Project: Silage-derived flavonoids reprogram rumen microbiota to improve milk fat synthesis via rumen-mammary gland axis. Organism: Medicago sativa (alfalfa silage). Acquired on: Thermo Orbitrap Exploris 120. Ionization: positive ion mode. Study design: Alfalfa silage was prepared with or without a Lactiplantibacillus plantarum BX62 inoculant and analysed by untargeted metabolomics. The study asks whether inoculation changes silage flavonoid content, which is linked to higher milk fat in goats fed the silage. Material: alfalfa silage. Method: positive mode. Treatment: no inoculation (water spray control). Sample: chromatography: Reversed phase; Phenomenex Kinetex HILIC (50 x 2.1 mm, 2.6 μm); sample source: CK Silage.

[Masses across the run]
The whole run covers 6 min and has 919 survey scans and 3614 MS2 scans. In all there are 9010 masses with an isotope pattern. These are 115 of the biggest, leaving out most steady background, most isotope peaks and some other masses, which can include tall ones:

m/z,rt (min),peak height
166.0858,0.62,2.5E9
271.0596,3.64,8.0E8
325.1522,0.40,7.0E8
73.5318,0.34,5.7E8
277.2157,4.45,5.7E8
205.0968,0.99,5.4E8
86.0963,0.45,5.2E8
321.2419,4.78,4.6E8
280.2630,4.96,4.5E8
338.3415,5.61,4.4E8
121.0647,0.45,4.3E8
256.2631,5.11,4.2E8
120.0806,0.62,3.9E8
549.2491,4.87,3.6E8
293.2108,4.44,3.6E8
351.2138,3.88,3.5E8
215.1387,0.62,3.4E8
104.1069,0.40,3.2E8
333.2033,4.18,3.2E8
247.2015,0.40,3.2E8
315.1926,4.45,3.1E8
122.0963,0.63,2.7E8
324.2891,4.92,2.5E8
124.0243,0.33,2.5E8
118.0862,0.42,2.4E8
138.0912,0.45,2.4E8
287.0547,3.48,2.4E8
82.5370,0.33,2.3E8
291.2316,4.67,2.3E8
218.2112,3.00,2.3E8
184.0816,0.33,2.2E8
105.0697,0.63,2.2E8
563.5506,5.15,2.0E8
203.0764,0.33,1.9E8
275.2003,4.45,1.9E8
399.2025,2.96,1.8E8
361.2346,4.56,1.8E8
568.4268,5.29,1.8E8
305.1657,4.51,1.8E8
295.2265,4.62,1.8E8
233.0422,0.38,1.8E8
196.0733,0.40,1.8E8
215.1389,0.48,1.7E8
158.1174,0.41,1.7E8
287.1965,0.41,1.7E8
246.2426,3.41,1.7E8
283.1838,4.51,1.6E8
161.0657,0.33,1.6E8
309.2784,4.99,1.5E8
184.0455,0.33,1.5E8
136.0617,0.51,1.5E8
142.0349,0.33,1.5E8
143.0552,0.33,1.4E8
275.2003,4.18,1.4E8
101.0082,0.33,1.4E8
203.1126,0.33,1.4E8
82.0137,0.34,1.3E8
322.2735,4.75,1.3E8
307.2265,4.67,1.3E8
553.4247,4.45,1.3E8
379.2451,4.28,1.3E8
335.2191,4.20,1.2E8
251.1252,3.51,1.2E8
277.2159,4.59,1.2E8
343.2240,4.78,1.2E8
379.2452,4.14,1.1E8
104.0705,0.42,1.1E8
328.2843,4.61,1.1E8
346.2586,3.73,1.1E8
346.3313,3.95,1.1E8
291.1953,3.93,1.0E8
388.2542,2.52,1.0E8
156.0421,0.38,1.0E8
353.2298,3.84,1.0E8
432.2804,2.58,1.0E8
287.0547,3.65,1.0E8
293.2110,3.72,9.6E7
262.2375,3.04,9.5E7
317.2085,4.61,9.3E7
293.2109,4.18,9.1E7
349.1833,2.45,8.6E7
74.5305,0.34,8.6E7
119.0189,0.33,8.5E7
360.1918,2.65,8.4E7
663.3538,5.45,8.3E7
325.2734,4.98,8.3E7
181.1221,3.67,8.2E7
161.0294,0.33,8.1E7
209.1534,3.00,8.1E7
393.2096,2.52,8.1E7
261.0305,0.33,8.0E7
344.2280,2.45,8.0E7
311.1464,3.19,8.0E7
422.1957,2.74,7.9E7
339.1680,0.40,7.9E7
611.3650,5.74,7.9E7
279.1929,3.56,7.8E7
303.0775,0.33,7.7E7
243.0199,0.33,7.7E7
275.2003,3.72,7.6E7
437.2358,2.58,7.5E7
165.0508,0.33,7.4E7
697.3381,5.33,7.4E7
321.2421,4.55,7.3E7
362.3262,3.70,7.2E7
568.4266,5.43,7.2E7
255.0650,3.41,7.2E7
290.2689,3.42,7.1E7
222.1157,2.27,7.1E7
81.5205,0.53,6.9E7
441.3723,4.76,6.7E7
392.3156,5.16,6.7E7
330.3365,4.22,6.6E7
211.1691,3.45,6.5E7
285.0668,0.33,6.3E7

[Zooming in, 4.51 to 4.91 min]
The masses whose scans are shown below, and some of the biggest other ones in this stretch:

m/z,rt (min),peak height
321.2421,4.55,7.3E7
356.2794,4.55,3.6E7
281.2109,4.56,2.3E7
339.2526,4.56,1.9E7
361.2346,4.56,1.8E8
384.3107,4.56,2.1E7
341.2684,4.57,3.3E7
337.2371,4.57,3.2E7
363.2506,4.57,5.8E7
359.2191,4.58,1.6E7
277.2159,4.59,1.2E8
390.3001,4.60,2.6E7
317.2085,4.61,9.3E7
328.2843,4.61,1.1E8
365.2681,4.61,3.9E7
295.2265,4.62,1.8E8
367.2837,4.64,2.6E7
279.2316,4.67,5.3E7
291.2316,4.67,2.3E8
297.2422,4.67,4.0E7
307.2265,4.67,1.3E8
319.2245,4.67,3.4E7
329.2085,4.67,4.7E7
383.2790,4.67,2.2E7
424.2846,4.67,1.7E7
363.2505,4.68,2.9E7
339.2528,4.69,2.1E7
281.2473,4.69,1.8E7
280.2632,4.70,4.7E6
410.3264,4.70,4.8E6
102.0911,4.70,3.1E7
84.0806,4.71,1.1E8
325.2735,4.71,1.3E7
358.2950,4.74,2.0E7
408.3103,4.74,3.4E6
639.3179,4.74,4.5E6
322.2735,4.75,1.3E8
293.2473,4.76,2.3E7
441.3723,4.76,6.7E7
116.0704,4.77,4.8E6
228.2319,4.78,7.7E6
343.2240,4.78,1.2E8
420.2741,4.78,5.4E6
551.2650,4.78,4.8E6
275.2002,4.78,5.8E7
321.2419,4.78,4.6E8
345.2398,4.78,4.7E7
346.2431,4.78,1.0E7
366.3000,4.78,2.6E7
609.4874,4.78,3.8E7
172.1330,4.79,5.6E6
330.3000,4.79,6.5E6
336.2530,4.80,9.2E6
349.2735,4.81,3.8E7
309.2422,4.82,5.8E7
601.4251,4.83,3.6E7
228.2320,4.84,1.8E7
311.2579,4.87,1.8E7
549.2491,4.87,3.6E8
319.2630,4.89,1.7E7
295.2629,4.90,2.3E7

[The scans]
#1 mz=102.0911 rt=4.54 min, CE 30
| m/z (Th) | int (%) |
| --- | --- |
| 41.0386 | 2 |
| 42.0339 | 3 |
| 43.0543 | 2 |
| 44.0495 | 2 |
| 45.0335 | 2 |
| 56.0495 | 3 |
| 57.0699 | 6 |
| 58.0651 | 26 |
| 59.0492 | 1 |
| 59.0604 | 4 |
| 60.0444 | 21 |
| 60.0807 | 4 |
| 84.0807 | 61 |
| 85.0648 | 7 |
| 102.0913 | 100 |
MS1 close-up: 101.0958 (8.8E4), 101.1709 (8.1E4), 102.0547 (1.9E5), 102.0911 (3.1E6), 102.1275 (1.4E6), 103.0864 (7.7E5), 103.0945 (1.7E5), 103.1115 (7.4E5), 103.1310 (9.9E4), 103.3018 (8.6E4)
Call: The ion is C5H12NO+. May be an in-source fragment. Confidence 1.00.
Assigned peaks:
102.0913 = C5H12NO+ (precursor)
85.0648 = C5H9O+ loss of NH3
84.0807 = C5H10N+ loss of H2O
60.0807 = C3H10N+ loss of C2H2O
60.0444 = C2H6NO+ loss of C3H6
58.0651 = C3H8N+ loss of C2H4O
57.0699 = C4H9+ loss of CH3NO
56.0495 = C3H6N+ loss of C2H6O
42.0339 = C2H4N+ loss of C3H8O

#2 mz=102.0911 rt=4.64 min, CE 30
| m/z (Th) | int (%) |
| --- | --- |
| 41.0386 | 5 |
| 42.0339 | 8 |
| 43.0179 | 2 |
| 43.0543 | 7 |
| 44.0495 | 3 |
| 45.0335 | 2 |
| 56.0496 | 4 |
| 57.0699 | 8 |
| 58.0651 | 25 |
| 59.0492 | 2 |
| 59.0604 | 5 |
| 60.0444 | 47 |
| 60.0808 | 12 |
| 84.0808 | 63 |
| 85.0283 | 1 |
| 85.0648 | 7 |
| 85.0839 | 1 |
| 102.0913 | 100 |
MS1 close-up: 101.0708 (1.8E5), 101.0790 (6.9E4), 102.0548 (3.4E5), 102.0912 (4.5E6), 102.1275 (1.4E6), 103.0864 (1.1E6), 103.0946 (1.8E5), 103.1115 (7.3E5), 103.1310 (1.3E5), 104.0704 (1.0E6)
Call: The ion is C5H12NO+. Confidence 1.00.
Assigned peaks:
102.0913 = C5H12NO+ (precursor)
85.0648 = C5H9O+ loss of NH3
84.0808 = C5H10N+ loss of H2O
60.0808 = C3H10N+ loss of C2H2O
60.0444 = C2H6NO+ loss of C3H6
58.0651 = C3H8N+ loss of C2H4O
57.0699 = C4H9+ loss of CH3NO
56.0496 = C3H6N+ loss of C2H6O
44.0495 = C2H6N+ loss of C3H6O
43.0543 = C3H7+ loss of C2H5NO
42.0339 = C2H4N+ loss of C3H8O
41.0386 = C3H5+ loss of C2H7NO

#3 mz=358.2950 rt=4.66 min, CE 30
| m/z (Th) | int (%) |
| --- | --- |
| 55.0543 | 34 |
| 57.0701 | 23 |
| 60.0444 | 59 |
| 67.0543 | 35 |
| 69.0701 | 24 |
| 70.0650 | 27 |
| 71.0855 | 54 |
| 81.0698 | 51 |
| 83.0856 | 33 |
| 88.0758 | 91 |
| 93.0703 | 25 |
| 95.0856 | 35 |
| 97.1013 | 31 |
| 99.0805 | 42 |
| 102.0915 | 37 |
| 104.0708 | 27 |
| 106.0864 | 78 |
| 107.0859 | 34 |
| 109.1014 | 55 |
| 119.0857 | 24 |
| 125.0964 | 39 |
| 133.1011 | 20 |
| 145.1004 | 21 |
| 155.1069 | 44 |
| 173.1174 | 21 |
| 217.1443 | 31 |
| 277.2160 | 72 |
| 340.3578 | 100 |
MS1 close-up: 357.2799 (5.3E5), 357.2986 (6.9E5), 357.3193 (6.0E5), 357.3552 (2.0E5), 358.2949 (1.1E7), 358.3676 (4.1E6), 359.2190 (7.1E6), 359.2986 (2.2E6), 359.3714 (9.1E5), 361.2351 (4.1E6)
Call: Ion formula probably C20H40NO4+. Confidence 0.53.
Assigned peaks:
277.2160 = C18H29O2+
217.1443 = C11H21O4+
173.1174 = C9H17O3+
155.1069 = C9H15O2+
145.1004 = C11H13+
133.1011 = C10H13+
125.0964 = C8H13O+
119.0857 = C9H11+
109.1014 = C8H13+
107.0859 = C8H11+
99.0805 = C6H11O+
97.1013 = C7H13+
95.0856 = C7H11+
93.0703 = C7H9+
83.0856 = C6H11+
81.0698 = C6H9+
71.0855 = C5H11+
69.0701 = C5H9+
67.0543 = C5H7+
57.0701 = C4H9+
55.0543 = C4H7+

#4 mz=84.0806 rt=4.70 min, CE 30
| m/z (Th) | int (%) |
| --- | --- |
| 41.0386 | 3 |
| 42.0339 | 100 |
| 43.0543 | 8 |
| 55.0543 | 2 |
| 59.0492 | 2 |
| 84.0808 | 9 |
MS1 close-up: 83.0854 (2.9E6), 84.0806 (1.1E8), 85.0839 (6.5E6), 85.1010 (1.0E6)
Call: The ion is C5H10N+. Confidence 0.99. Likely class: Organonitrogen compounds.
Assigned peaks:
84.0808 = C5H10N+ (precursor)
43.0543 = C3H7+ loss of C2H3N
42.0339 = C2H4N+ loss of C3H6

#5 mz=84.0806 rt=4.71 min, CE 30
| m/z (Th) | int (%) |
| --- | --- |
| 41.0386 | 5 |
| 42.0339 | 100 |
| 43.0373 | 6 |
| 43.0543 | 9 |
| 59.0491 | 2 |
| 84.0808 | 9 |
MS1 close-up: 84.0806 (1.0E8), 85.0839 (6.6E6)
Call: C5H10N+; most likely C5H9N as [M+H]+. No structure assigned. Confidence 0.88. Likely class: Organonitrogen compounds.
Assigned peaks:
84.0808 = C5H10N+ (precursor)
43.0543 = C3H7+ loss of C2H3N
42.0339 = C2H4N+ loss of C3H6
41.0386 = C3H5+ loss of C2H5N
Possible structures for C5H9N [M+H]+ (probability):
Isovaleronitrile, CC(C)CC#N: 0.32
none of these: 0.68

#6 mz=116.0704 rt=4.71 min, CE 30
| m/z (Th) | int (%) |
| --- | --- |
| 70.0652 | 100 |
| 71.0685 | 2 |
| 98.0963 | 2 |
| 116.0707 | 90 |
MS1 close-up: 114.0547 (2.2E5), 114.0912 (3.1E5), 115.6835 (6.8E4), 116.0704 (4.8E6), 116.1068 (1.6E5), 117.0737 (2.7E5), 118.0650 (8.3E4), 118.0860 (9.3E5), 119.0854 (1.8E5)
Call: Proline, O=C(O)C1CCCN1; C5H9NO2, [M+H]+. No standard was run. Confidence 0.92. Likely class: Carboxylic acids and derivatives.
Assigned peaks:
116.0707 = C5H10NO2+ (precursor)
70.0652 = C4H8N+ pyrrolinium (proline/pyrrolidine immonium)
Possible structures for C5H9NO2 [M+H]+ (probability):
Proline, O=C(O)C1CCCN1: 0.92
none of these: 0.08

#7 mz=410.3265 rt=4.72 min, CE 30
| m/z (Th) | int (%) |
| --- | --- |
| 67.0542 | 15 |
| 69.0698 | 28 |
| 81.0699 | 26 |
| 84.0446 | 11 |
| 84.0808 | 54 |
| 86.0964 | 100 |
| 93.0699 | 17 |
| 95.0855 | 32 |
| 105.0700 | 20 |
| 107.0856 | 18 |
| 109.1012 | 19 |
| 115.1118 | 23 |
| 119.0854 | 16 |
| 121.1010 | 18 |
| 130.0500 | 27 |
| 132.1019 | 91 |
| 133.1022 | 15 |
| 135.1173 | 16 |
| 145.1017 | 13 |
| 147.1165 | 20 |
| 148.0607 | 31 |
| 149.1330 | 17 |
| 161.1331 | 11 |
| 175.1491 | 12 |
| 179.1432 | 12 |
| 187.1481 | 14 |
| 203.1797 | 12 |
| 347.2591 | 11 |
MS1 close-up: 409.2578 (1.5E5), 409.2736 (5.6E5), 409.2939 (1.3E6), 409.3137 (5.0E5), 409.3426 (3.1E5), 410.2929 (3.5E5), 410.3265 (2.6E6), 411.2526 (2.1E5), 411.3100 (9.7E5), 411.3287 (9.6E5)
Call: The ion is C24H44NO4+. Confidence 1.00. Likely class: Carboxylic acids and derivatives.
Assigned peaks:
347.2591 = C22H35O3+
203.1797 = C15H23+
187.1481 = C14H19+
179.1432 = C12H19O+
175.1491 = C13H19+
161.1331 = C12H17+
149.1330 = C11H17+
148.0607 = C5H10NO4+
147.1165 = C11H15+
145.1017 = C11H13+
135.1173 = C10H15+
133.1022 = C10H13+
132.1019 = C6H14NO2+
130.0500 = C5H8NO3+
121.1010 = C9H13+
119.0854 = C9H11+
115.1118 = C7H15O+
109.1012 = C8H13+
107.0856 = C8H11+
105.0700 = C8H9+
95.0855 = C7H11+
93.0699 = C7H9+
86.0964 = C5H12N+
84.0808 = C5H10N+
84.0446 = C4H6NO+
81.0699 = C6H9+
69.0698 = C5H9+
67.0542 = C5H7+

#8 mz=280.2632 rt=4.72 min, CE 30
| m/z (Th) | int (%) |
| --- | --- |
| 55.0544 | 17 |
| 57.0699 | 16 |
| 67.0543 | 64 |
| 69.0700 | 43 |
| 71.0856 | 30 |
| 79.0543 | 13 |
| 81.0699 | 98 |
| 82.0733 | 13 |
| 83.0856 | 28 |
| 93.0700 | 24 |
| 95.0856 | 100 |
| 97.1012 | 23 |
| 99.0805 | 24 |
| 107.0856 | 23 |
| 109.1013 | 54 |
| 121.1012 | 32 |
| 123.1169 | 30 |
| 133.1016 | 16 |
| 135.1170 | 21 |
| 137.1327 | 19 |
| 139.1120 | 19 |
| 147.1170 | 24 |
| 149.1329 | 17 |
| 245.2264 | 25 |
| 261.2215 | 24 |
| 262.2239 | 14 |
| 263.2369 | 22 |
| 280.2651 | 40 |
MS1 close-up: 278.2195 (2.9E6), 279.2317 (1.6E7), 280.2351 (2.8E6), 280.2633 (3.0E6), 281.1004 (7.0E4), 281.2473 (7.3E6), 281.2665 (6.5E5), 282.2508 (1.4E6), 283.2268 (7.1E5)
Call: The ion is C18H34NO+. Confidence 1.00. Likely class: Fatty Acyls.
Assigned peaks:
280.2651 = C18H34NO+ (precursor)
263.2369 = C18H31O+ loss of NH3
245.2264 = C18H29+ loss of H2O + NH3
149.1329 = C11H17+
147.1170 = C11H15+
139.1120 = C9H15O+
137.1327 = C10H17+
135.1170 = C10H15+
133.1016 = C10H13+
123.1169 = C9H15+
121.1012 = C9H13+
109.1013 = C8H13+
107.0856 = C8H11+
99.0805 = C6H11O+
97.1012 = C7H13+
95.0856 = C7H11+
93.0700 = C7H9+
83.0856 = C6H11+
81.0699 = C6H9+
79.0543 = C6H7+
71.0856 = C5H11+
69.0700 = C5H9+
67.0543 = C5H7+
57.0699 = C4H9+
55.0544 = C4H7+

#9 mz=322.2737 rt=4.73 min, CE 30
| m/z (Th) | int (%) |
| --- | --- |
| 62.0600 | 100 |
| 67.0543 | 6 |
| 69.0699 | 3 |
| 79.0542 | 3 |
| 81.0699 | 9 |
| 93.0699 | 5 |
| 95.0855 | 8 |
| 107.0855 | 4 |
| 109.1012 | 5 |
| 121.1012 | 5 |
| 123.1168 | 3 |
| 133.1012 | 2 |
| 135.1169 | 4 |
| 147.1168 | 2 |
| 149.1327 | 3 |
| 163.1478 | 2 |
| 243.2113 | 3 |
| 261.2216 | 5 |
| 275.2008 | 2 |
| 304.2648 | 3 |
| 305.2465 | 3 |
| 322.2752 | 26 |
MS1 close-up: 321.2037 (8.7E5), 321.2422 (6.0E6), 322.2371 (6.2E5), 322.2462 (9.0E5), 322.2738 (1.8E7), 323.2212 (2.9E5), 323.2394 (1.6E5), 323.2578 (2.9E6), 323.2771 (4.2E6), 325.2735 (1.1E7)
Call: The ion is C20H36NO2+. Confidence 1.00. Likely class: Organonitrogen compounds.
Assigned peaks:
322.2752 = C20H36NO2+ (precursor)
261.2216 = C18H29O+ loss of C2H7NO
135.1169 = C10H15+
121.1012 = C9H13+
109.1012 = C8H13+
107.0855 = C8H11+
95.0855 = C7H11+
93.0699 = C7H9+
81.0699 = C6H9+
67.0543 = C5H7+
62.0600 = C2H8NO+

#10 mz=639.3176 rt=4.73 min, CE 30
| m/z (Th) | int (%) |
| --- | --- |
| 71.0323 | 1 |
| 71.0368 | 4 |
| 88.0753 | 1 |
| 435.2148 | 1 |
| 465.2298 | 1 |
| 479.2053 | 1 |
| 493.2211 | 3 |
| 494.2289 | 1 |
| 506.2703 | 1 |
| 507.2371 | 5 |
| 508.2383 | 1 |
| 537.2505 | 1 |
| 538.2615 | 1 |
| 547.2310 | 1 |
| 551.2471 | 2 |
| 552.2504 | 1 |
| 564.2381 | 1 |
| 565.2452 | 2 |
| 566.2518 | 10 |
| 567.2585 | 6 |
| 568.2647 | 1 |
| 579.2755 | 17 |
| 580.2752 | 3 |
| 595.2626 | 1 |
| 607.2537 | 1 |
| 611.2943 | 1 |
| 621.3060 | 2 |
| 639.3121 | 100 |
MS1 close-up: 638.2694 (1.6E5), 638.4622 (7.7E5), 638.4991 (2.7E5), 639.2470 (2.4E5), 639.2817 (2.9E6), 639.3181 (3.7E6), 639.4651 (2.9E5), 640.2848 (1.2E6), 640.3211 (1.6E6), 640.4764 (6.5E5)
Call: Candidate ion formulas, none certain: C37H43N4O6+ 0.23. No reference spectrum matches. The spectrum may be mixed.

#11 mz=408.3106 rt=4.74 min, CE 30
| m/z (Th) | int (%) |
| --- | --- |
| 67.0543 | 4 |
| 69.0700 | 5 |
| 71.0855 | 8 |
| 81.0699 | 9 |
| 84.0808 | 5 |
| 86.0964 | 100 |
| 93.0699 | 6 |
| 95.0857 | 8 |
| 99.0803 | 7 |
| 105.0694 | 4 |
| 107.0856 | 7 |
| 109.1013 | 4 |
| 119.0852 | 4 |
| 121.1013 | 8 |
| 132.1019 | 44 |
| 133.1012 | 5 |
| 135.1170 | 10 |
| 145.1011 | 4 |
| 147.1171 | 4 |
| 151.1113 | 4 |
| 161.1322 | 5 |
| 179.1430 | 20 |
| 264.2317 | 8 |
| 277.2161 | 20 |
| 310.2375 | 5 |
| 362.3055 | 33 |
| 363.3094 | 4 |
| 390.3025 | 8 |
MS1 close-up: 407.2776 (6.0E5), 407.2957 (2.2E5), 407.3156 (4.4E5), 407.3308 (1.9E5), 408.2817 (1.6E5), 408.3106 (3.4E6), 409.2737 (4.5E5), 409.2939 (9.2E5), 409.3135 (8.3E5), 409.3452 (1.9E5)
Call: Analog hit: FA 16:2 amide of leucine | [M+H]+ | delta +42.0106 | +C2H2O. That gives C24H41NO4 ([M+H]+). Treat the relationship as a lead only.
Assigned peaks:
362.3055 = C23H40NO2+ loss of CH2O2
277.2161 = C18H29O2+
264.2317 = C17H30NO+
179.1430 = C12H19O+
161.1322 = C12H17+
151.1113 = C10H15O+
147.1171 = C11H15+
135.1170 = C10H15+
133.1012 = C10H13+
132.1019 = C6H14NO2+
121.1013 = C9H13+
119.0852 = C9H11+
109.1013 = C8H13+
107.0856 = C8H11+
105.0694 = C8H9+
99.0803 = C6H11O+
95.0857 = C7H11+
93.0699 = C7H9+
86.0964 = C5H12N+
81.0699 = C6H9+
71.0855 = C5H11+
69.0700 = C5H9+
67.0543 = C5H7+

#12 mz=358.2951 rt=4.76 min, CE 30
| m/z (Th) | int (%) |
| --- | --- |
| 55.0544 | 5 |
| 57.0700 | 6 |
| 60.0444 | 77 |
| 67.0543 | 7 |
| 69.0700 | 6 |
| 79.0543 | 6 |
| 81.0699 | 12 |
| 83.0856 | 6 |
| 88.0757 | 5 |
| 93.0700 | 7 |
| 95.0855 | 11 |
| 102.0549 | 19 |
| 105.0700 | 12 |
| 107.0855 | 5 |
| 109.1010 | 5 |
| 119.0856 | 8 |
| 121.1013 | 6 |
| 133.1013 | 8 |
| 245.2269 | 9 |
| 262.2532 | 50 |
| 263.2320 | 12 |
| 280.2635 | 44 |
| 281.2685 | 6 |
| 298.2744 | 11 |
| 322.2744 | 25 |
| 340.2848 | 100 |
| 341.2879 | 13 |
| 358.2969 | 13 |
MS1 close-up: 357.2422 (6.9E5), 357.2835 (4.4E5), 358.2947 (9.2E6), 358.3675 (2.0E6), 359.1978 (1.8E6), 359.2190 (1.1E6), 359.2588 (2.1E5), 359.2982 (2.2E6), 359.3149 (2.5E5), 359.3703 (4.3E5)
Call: The ion is C20H40NO4+. Confidence 1.00.
Assigned peaks:
358.2969 = C20H40NO4+ (precursor)
340.2848 = C20H38NO3+ loss of H2O
322.2744 = C20H36NO2+ loss of 2 H2O
298.2744 = C18H36NO2+ loss of C2H4O2
280.2635 = C18H34NO+ loss of C2H6O3
262.2532 = C18H32N+
245.2269 = C18H29+
133.1013 = C10H13+
121.1013 = C9H13+
119.0856 = C9H11+
109.1010 = C8H13+
107.0855 = C8H11+
105.0700 = C8H9+
102.0549 = C4H8NO2+
95.0855 = C7H11+
93.0700 = C7H9+
88.0757 = C4H10NO+
83.0856 = C6H11+
81.0699 = C6H9+
79.0543 = C6H7+
69.0700 = C5H9+
67.0543 = C5H7+
60.0444 = C2H6NO+
57.0700 = C4H9+
55.0544 = C4H7+

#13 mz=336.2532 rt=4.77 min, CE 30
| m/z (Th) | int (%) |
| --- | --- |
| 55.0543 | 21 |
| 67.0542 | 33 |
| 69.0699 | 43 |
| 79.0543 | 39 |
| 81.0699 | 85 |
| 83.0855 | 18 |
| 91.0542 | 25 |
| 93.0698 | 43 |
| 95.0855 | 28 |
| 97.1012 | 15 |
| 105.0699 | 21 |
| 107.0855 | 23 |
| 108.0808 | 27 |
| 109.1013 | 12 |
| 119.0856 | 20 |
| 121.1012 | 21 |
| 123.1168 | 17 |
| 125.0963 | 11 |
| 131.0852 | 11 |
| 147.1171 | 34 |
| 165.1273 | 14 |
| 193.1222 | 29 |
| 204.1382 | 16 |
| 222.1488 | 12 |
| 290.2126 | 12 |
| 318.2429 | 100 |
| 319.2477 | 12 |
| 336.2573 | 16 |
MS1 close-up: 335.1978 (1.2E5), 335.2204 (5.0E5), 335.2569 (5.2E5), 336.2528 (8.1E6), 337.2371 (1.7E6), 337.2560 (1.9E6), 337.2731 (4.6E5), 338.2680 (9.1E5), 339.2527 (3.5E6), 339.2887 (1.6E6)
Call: The ion is C20H34NO3+. Confidence 1.00.
Assigned peaks:
336.2573 = C20H34NO3+ (precursor)
318.2429 = C20H32NO2+ loss of H2O
222.1488 = C13H20NO2+
204.1382 = C13H18NO+
193.1222 = C12H17O2+
165.1273 = C11H17O+
147.1171 = C11H15+
131.0852 = C10H11+
125.0963 = C8H13O+
123.1168 = C9H15+
121.1012 = C9H13+
119.0856 = C9H11+
109.1013 = C8H13+
108.0808 = C7H10N+
107.0855 = C8H11+
105.0699 = C8H9+
97.1012 = C7H13+
95.0855 = C7H11+
93.0698 = C7H9+
91.0542 = C7H7+
83.0855 = C6H11+
81.0699 = C6H9+
79.0543 = C6H7+
69.0699 = C5H9+
67.0542 = C5H7+
55.0543 = C4H7+

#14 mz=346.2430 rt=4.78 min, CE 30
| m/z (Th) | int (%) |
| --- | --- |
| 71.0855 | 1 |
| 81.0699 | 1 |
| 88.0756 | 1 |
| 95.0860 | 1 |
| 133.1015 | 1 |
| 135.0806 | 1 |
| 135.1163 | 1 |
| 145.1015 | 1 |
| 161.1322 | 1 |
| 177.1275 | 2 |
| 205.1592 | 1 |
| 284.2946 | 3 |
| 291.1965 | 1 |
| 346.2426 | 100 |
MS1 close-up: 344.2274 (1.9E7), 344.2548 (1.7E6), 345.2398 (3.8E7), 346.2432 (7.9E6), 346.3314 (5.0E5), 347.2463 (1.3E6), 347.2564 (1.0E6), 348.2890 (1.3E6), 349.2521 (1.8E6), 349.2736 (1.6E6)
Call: Small ions: 145.1015 C11H13+, 135.0806 C9H11O+, 133.1015 C10H13+, 95.0860 C7H11+, 88.0756 C4H10NO+, 81.0699 C6H9+, 71.0855 C5H11+. No confident formula. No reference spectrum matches.

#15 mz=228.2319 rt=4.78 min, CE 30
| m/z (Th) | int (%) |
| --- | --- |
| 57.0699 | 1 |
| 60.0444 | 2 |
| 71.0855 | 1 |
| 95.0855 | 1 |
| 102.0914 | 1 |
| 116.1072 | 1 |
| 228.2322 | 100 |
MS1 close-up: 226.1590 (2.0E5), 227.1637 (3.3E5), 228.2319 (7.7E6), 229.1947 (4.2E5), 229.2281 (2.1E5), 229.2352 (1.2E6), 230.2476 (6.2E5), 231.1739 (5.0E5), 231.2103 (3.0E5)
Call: C14H30NO+; most likely C14H29NO as [M+H]+. No structure assigned. Confidence 0.97.
Assigned peaks:
228.2322 = C14H30NO+ (precursor)
116.1072 = C6H14NO+
102.0914 = C5H12NO+
95.0855 = C7H11+
71.0855 = C5H11+
60.0444 = C2H6NO+
57.0699 = C4H9+

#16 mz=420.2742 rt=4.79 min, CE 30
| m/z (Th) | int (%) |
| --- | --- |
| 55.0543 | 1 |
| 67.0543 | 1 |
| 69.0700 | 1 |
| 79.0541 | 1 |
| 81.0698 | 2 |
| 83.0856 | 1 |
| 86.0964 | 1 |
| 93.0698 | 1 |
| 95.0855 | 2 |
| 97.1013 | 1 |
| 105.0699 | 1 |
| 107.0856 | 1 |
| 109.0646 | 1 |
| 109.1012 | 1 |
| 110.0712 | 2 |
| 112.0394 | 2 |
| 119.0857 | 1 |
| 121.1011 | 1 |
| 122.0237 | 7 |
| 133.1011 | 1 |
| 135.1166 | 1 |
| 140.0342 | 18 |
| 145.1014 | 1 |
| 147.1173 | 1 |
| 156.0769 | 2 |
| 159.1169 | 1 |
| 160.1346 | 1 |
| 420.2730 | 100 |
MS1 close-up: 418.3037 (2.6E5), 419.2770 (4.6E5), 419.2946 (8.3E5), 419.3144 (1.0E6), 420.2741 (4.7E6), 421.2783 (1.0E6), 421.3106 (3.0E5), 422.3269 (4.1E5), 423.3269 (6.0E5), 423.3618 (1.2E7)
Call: Ion formula probably C24H38NO5+. Confidence 0.70.
Assigned peaks:
420.2730 = C24H38NO5+ (precursor)
159.1169 = C12H15+
147.1173 = C11H15+
145.1014 = C11H13+
140.0342 = C6H6NO3+
133.1011 = C10H13+
122.0237 = C6H4NO2+
121.1011 = C9H13+
119.0857 = C9H11+
112.0394 = C5H6NO2+
109.1012 = C8H13+
107.0856 = C8H11+
105.0699 = C8H9+
97.1013 = C7H13+
95.0855 = C7H11+
93.0698 = C7H9+
86.0964 = C5H12N+
83.0856 = C6H11+
81.0698 = C6H9+
79.0541 = C6H7+
69.0700 = C5H9+
67.0543 = C5H7+
55.0543 = C4H7+

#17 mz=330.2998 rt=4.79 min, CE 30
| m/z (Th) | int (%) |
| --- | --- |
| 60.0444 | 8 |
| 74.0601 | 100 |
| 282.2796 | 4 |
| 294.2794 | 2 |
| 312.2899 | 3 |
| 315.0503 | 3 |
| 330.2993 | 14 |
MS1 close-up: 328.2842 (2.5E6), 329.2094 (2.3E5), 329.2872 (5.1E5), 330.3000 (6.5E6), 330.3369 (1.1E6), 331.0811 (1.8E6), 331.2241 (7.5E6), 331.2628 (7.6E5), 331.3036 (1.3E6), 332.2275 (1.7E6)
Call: The ion is C19H40NO3+. Confidence 1.00.
Assigned peaks:
330.2993 = C19H40NO3+ (precursor)
282.2796 = C18H36NO+ loss of CH4O2
74.0601 = C3H8NO+
60.0444 = C2H6NO+

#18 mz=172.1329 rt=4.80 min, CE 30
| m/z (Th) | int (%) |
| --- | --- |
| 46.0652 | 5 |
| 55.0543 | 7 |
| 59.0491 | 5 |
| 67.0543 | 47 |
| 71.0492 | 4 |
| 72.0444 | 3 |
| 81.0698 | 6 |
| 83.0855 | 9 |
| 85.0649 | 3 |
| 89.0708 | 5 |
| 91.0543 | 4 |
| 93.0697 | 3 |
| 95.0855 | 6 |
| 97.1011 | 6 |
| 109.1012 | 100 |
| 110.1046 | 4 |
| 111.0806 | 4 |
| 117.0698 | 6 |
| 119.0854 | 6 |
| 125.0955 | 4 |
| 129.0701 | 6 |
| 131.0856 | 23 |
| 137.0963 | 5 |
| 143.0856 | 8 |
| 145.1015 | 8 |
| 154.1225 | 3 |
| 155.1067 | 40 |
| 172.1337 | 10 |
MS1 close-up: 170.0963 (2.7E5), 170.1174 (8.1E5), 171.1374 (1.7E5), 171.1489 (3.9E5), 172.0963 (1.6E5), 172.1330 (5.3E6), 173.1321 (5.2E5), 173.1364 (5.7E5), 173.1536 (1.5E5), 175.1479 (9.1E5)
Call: The ion is C9H18NO2+. Confidence 1.00.
Assigned peaks:
172.1337 = C9H18NO2+ (precursor)
155.1067 = C9H15O2+ loss of NH3
137.0963 = C9H13O+ loss of H2O + NH3
119.0854 = C9H11+ loss of 2 H2O + NH3
111.0806 = C7H11O+ loss of C2H7NO
109.1012 = C8H13+ loss of CH5NO2
97.1011 = C7H13+ loss of C2H5NO2
95.0855 = C7H11+ loss of C2H7NO2
83.0855 = C6H11+ loss of C3H7NO2
81.0698 = C6H9+ loss of C3H9NO2
67.0543 = C5H7+
59.0491 = C3H7O+
55.0543 = C4H7+

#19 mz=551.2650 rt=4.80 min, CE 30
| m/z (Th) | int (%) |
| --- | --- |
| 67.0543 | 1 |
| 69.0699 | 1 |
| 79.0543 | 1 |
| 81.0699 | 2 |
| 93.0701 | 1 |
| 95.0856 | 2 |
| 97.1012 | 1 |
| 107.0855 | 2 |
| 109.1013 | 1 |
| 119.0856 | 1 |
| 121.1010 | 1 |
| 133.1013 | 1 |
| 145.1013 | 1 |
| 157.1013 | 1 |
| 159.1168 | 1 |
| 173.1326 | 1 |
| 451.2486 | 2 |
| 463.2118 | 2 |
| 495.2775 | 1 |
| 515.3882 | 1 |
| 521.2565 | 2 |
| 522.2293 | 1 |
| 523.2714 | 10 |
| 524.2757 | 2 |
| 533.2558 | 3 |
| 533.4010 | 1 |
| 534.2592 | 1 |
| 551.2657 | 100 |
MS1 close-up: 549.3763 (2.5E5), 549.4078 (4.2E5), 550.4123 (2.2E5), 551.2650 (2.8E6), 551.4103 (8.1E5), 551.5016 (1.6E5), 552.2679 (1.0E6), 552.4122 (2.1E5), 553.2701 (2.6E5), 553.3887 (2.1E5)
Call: Precursor loses H2O to 533.2558, CO to 523.2714. Small ions: 173.1326 C13H17+, 159.1168 C12H15+, 157.1013 C12H13+, 145.1013 C11H13+, 133.1013 C10H13+, 121.1010 C9H13+, 119.0856 C9H11+, 109.1013 C8H13+, 107.0855 C8H11+, 97.1012 C7H13+, 95.0856 C7H11+, 93.0701 C7H9+, 81.0699 C6H9+, 79.0543 C6H7+, 69.0699 C5H9+, 67.0543 C5H7+. Candidate ion formulas, none certain: C33H35N4O4+ 0.44. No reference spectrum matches.

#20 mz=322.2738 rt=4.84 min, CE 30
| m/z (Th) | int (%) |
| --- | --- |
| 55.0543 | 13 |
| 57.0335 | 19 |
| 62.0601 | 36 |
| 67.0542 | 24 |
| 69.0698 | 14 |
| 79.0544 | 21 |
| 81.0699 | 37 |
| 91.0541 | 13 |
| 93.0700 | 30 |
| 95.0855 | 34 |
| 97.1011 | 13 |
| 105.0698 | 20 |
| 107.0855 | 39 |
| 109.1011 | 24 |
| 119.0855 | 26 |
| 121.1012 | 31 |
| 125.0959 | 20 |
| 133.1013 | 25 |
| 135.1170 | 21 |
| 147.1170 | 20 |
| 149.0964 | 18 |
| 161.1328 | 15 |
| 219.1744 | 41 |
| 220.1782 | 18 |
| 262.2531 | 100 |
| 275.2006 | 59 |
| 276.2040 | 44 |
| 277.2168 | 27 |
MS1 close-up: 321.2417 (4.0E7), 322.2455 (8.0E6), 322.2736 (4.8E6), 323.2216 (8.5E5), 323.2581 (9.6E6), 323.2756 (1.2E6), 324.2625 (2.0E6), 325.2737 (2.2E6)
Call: A weak lead: NAE 18:3, C20H35NO2, [M+H]+. Confidence 0.50. The spectrum may be mixed.
Assigned peaks:
277.2168 = C18H29O2+ loss of C2H7N
262.2531 = C18H32N+ loss of C2H4O2
219.1744 = C15H23O+
161.1328 = C12H17+
149.0964 = C10H13O+
147.1170 = C11H15+
135.1170 = C10H15+
133.1013 = C10H13+
125.0959 = C8H13O+
121.1012 = C9H13+
119.0855 = C9H11+
109.1011 = C8H13+
107.0855 = C8H11+
105.0698 = C8H9+
97.1011 = C7H13+
95.0855 = C7H11+
93.0700 = C7H9+
91.0541 = C7H7+
81.0699 = C6H9+
79.0544 = C6H7+
69.0698 = C5H9+
67.0542 = C5H7+
62.0601 = C2H8NO+
57.0335 = C3H5O+
55.0543 = C4H7+

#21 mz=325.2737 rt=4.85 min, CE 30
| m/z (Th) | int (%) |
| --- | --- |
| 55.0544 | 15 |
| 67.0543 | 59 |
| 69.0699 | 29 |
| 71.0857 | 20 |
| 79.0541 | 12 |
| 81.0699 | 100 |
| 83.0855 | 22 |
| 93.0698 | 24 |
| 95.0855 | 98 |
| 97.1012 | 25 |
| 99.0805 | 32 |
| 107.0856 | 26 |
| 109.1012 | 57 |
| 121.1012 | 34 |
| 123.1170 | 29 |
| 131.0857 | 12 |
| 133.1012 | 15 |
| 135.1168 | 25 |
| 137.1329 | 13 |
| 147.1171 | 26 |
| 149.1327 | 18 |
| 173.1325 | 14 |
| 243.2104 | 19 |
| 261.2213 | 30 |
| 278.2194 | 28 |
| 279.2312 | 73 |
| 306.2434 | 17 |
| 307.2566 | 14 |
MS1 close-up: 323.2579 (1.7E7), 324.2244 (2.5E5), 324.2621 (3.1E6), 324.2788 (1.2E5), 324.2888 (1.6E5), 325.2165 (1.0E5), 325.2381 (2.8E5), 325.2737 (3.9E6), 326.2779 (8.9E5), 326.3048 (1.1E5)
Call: C20H37O3+; most likely C20H36O3 as [M+H]+. No structure assigned. Confidence 0.93. Likely class: Fatty Acyls.
Assigned peaks:
279.2312 = C18H31O2+ loss of C2H6O
261.2213 = C18H29O+
243.2104 = C18H27+
173.1325 = C13H17+
149.1327 = C11H17+
147.1171 = C11H15+
137.1329 = C10H17+
135.1168 = C10H15+
133.1012 = C10H13+
131.0857 = C10H11+
123.1170 = C9H15+
121.1012 = C9H13+
109.1012 = C8H13+
107.0856 = C8H11+
99.0805 = C6H11O+
97.1012 = C7H13+
95.0855 = C7H11+
93.0698 = C7H9+
83.0855 = C6H11+
81.0699 = C6H9+
79.0541 = C6H7+
71.0857 = C5H11+
69.0699 = C5H9+
67.0543 = C5H7+
55.0544 = C4H7+

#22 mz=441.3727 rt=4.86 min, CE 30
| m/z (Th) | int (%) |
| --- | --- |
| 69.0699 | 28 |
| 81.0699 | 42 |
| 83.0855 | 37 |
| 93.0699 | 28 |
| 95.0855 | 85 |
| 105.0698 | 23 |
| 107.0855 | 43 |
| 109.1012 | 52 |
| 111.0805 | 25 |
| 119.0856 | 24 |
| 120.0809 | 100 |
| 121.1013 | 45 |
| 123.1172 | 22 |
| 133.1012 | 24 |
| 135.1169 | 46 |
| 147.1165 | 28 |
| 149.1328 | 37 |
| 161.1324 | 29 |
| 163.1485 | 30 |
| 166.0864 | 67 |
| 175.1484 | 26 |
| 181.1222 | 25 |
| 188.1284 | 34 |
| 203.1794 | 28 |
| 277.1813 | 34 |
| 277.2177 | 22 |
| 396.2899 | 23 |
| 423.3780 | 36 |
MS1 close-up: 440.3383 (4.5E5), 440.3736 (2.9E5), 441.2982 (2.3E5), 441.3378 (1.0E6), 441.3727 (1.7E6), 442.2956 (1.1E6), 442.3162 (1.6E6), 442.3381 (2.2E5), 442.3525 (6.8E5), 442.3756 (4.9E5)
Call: Small ions: 166.0864 C9H12NO2+, 163.1485 C12H19+, 161.1324 C12H17+, 149.1328 C11H17+, 147.1165 C11H15+, 135.1169 C10H15+, 133.1012 C10H13+, 123.1172 C9H15+, 121.1013 C9H13+, 120.0809 C8H10N+, 119.0856 C9H11+, 111.0805 C7H11O+, 109.1012 C8H13+, 107.0855 C8H11+, 105.0698 C8H9+, 95.0855 C7H11+, 93.0699 C7H9+, 83.0855 C6H11+, 81.0699 C6H9+, 69.0699 C5H9+. No confident formula. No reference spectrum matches.

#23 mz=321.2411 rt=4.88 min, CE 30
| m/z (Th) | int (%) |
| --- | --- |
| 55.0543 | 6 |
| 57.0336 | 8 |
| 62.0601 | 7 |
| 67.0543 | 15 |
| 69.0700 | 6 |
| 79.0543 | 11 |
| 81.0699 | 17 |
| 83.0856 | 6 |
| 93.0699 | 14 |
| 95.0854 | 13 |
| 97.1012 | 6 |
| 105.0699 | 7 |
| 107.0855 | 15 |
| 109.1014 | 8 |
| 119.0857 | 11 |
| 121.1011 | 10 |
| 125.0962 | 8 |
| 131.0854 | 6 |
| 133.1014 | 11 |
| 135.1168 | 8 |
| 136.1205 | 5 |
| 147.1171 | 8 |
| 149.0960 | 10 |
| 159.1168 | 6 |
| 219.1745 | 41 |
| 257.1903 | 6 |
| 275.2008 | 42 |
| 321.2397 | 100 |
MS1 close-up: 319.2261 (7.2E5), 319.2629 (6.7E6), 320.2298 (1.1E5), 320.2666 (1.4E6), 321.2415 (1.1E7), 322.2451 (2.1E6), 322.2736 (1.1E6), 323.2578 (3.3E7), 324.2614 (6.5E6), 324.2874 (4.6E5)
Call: Small ions: 159.1168 C12H15+, 149.0960 C10H13O+, 147.1171 C11H15+, 135.1168 C10H15+, 133.1014 C10H13+, 131.0854 C10H11+, 125.0962 C8H13O+, 121.1011 C9H13+, 119.0857 C9H11+, 109.1014 C8H13+, 107.0855 C8H11+, 105.0699 C8H9+, 97.1012 C7H13+, 95.0854 C7H11+, 93.0699 C7H9+, 83.0856 C6H11+, 81.0699 C6H9+, 79.0543 C6H7+, 69.0700 C5H9+, 67.0543 C5H7+, 62.0601 C2H8NO+, 57.0336 C3H5O+, 55.0543 C4H7+. No confident formula. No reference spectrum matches.

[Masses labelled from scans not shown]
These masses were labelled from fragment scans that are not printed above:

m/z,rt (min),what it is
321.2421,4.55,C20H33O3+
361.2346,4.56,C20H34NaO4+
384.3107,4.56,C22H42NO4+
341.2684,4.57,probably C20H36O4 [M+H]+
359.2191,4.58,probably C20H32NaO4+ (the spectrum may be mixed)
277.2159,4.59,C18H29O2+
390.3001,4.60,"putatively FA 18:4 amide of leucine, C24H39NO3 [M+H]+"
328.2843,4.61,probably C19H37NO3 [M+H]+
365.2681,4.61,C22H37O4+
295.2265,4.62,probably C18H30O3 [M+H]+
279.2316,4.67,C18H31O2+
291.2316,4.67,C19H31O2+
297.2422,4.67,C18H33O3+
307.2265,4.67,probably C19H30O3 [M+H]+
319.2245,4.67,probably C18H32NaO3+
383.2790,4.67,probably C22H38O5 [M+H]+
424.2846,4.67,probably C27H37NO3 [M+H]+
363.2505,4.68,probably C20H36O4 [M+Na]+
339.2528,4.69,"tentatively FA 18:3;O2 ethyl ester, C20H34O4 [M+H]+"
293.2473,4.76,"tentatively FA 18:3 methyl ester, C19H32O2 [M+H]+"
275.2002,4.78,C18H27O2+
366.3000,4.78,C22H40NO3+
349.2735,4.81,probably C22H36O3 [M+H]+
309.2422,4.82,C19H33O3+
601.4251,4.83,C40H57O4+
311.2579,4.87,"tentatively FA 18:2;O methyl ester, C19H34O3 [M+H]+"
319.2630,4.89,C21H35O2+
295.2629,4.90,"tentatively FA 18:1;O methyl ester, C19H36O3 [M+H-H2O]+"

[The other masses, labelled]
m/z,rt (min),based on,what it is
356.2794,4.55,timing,probably [M+NH4]+ of the molecule that gives 361.2346 (C20H34O4)
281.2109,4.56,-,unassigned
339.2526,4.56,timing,probably [M+H]+ of the molecule that gives 361.2346 (C20H34O4)
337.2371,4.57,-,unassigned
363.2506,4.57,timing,probably [M+Na]+ of the molecule that gives 341.2684 (C20H36O4)
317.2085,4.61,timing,probably [M+Na]+ of the molecule that gives 295.2265 (C18H30O3)
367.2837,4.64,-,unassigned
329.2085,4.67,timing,probably [M+Na]+ of the molecule that gives 307.2265 (C19H30O3)
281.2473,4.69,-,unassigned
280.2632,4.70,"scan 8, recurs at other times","C18H34NO+ (perhaps background, or a peak's tail)"
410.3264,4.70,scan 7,C24H44NO4+
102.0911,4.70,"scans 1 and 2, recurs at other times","C5H12NO+ (perhaps background, or a peak's tail)"
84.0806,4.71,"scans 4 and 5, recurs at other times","probably C5H9N [M+H]+ (perhaps background, or a peak's tail)"
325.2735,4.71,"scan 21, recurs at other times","probably C20H36O3 [M+H]+ (perhaps background, or a peak's tail)"
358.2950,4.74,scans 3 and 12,tentatively C20H40NO4+
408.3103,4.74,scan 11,probably C24H41NO4 [M+H]+
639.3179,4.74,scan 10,unassigned
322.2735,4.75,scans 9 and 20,"tentatively NAE 18:3, C20H35NO2 [M+H]+ (the spectrum may be mixed)"
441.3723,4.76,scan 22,unassigned
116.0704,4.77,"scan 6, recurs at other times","Proline, C5H9NO2 [M+H]+ (perhaps background, or a peak's tail)"
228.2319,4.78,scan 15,probably C14H29NO [M+H]+
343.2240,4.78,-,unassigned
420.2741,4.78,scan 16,tentatively C24H38NO5+
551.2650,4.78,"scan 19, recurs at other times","unassigned (perhaps background, or a peak's tail)"
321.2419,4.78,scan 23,unassigned
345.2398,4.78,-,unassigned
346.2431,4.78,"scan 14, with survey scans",probably an isotope peak of 345.2398
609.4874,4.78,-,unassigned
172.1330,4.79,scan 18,C9H18NO2+
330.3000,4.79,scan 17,C19H40NO3+
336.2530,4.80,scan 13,C20H34NO3+
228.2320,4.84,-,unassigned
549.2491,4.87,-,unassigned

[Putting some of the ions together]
- At 4.56 min, 3 masses probably come from one molecule, C20H34O4: 361.2346 [M+Na]+, 339.2526 [M+H]+ and 356.2794 [M+NH4]+.
- At 4.57 min, 2 masses probably come from one molecule, C20H36O4: 341.2684 [M+H]+ and 363.2506 [M+Na]+.
- At 4.62 min, 2 masses probably come from one molecule, C18H30O3: 295.2265 [M+H]+ and 317.2085 [M+Na]+.
- At 4.67 min, 2 masses probably come from one molecule, C19H30O3: 307.2265 [M+H]+ and 329.2085 [M+Na]+.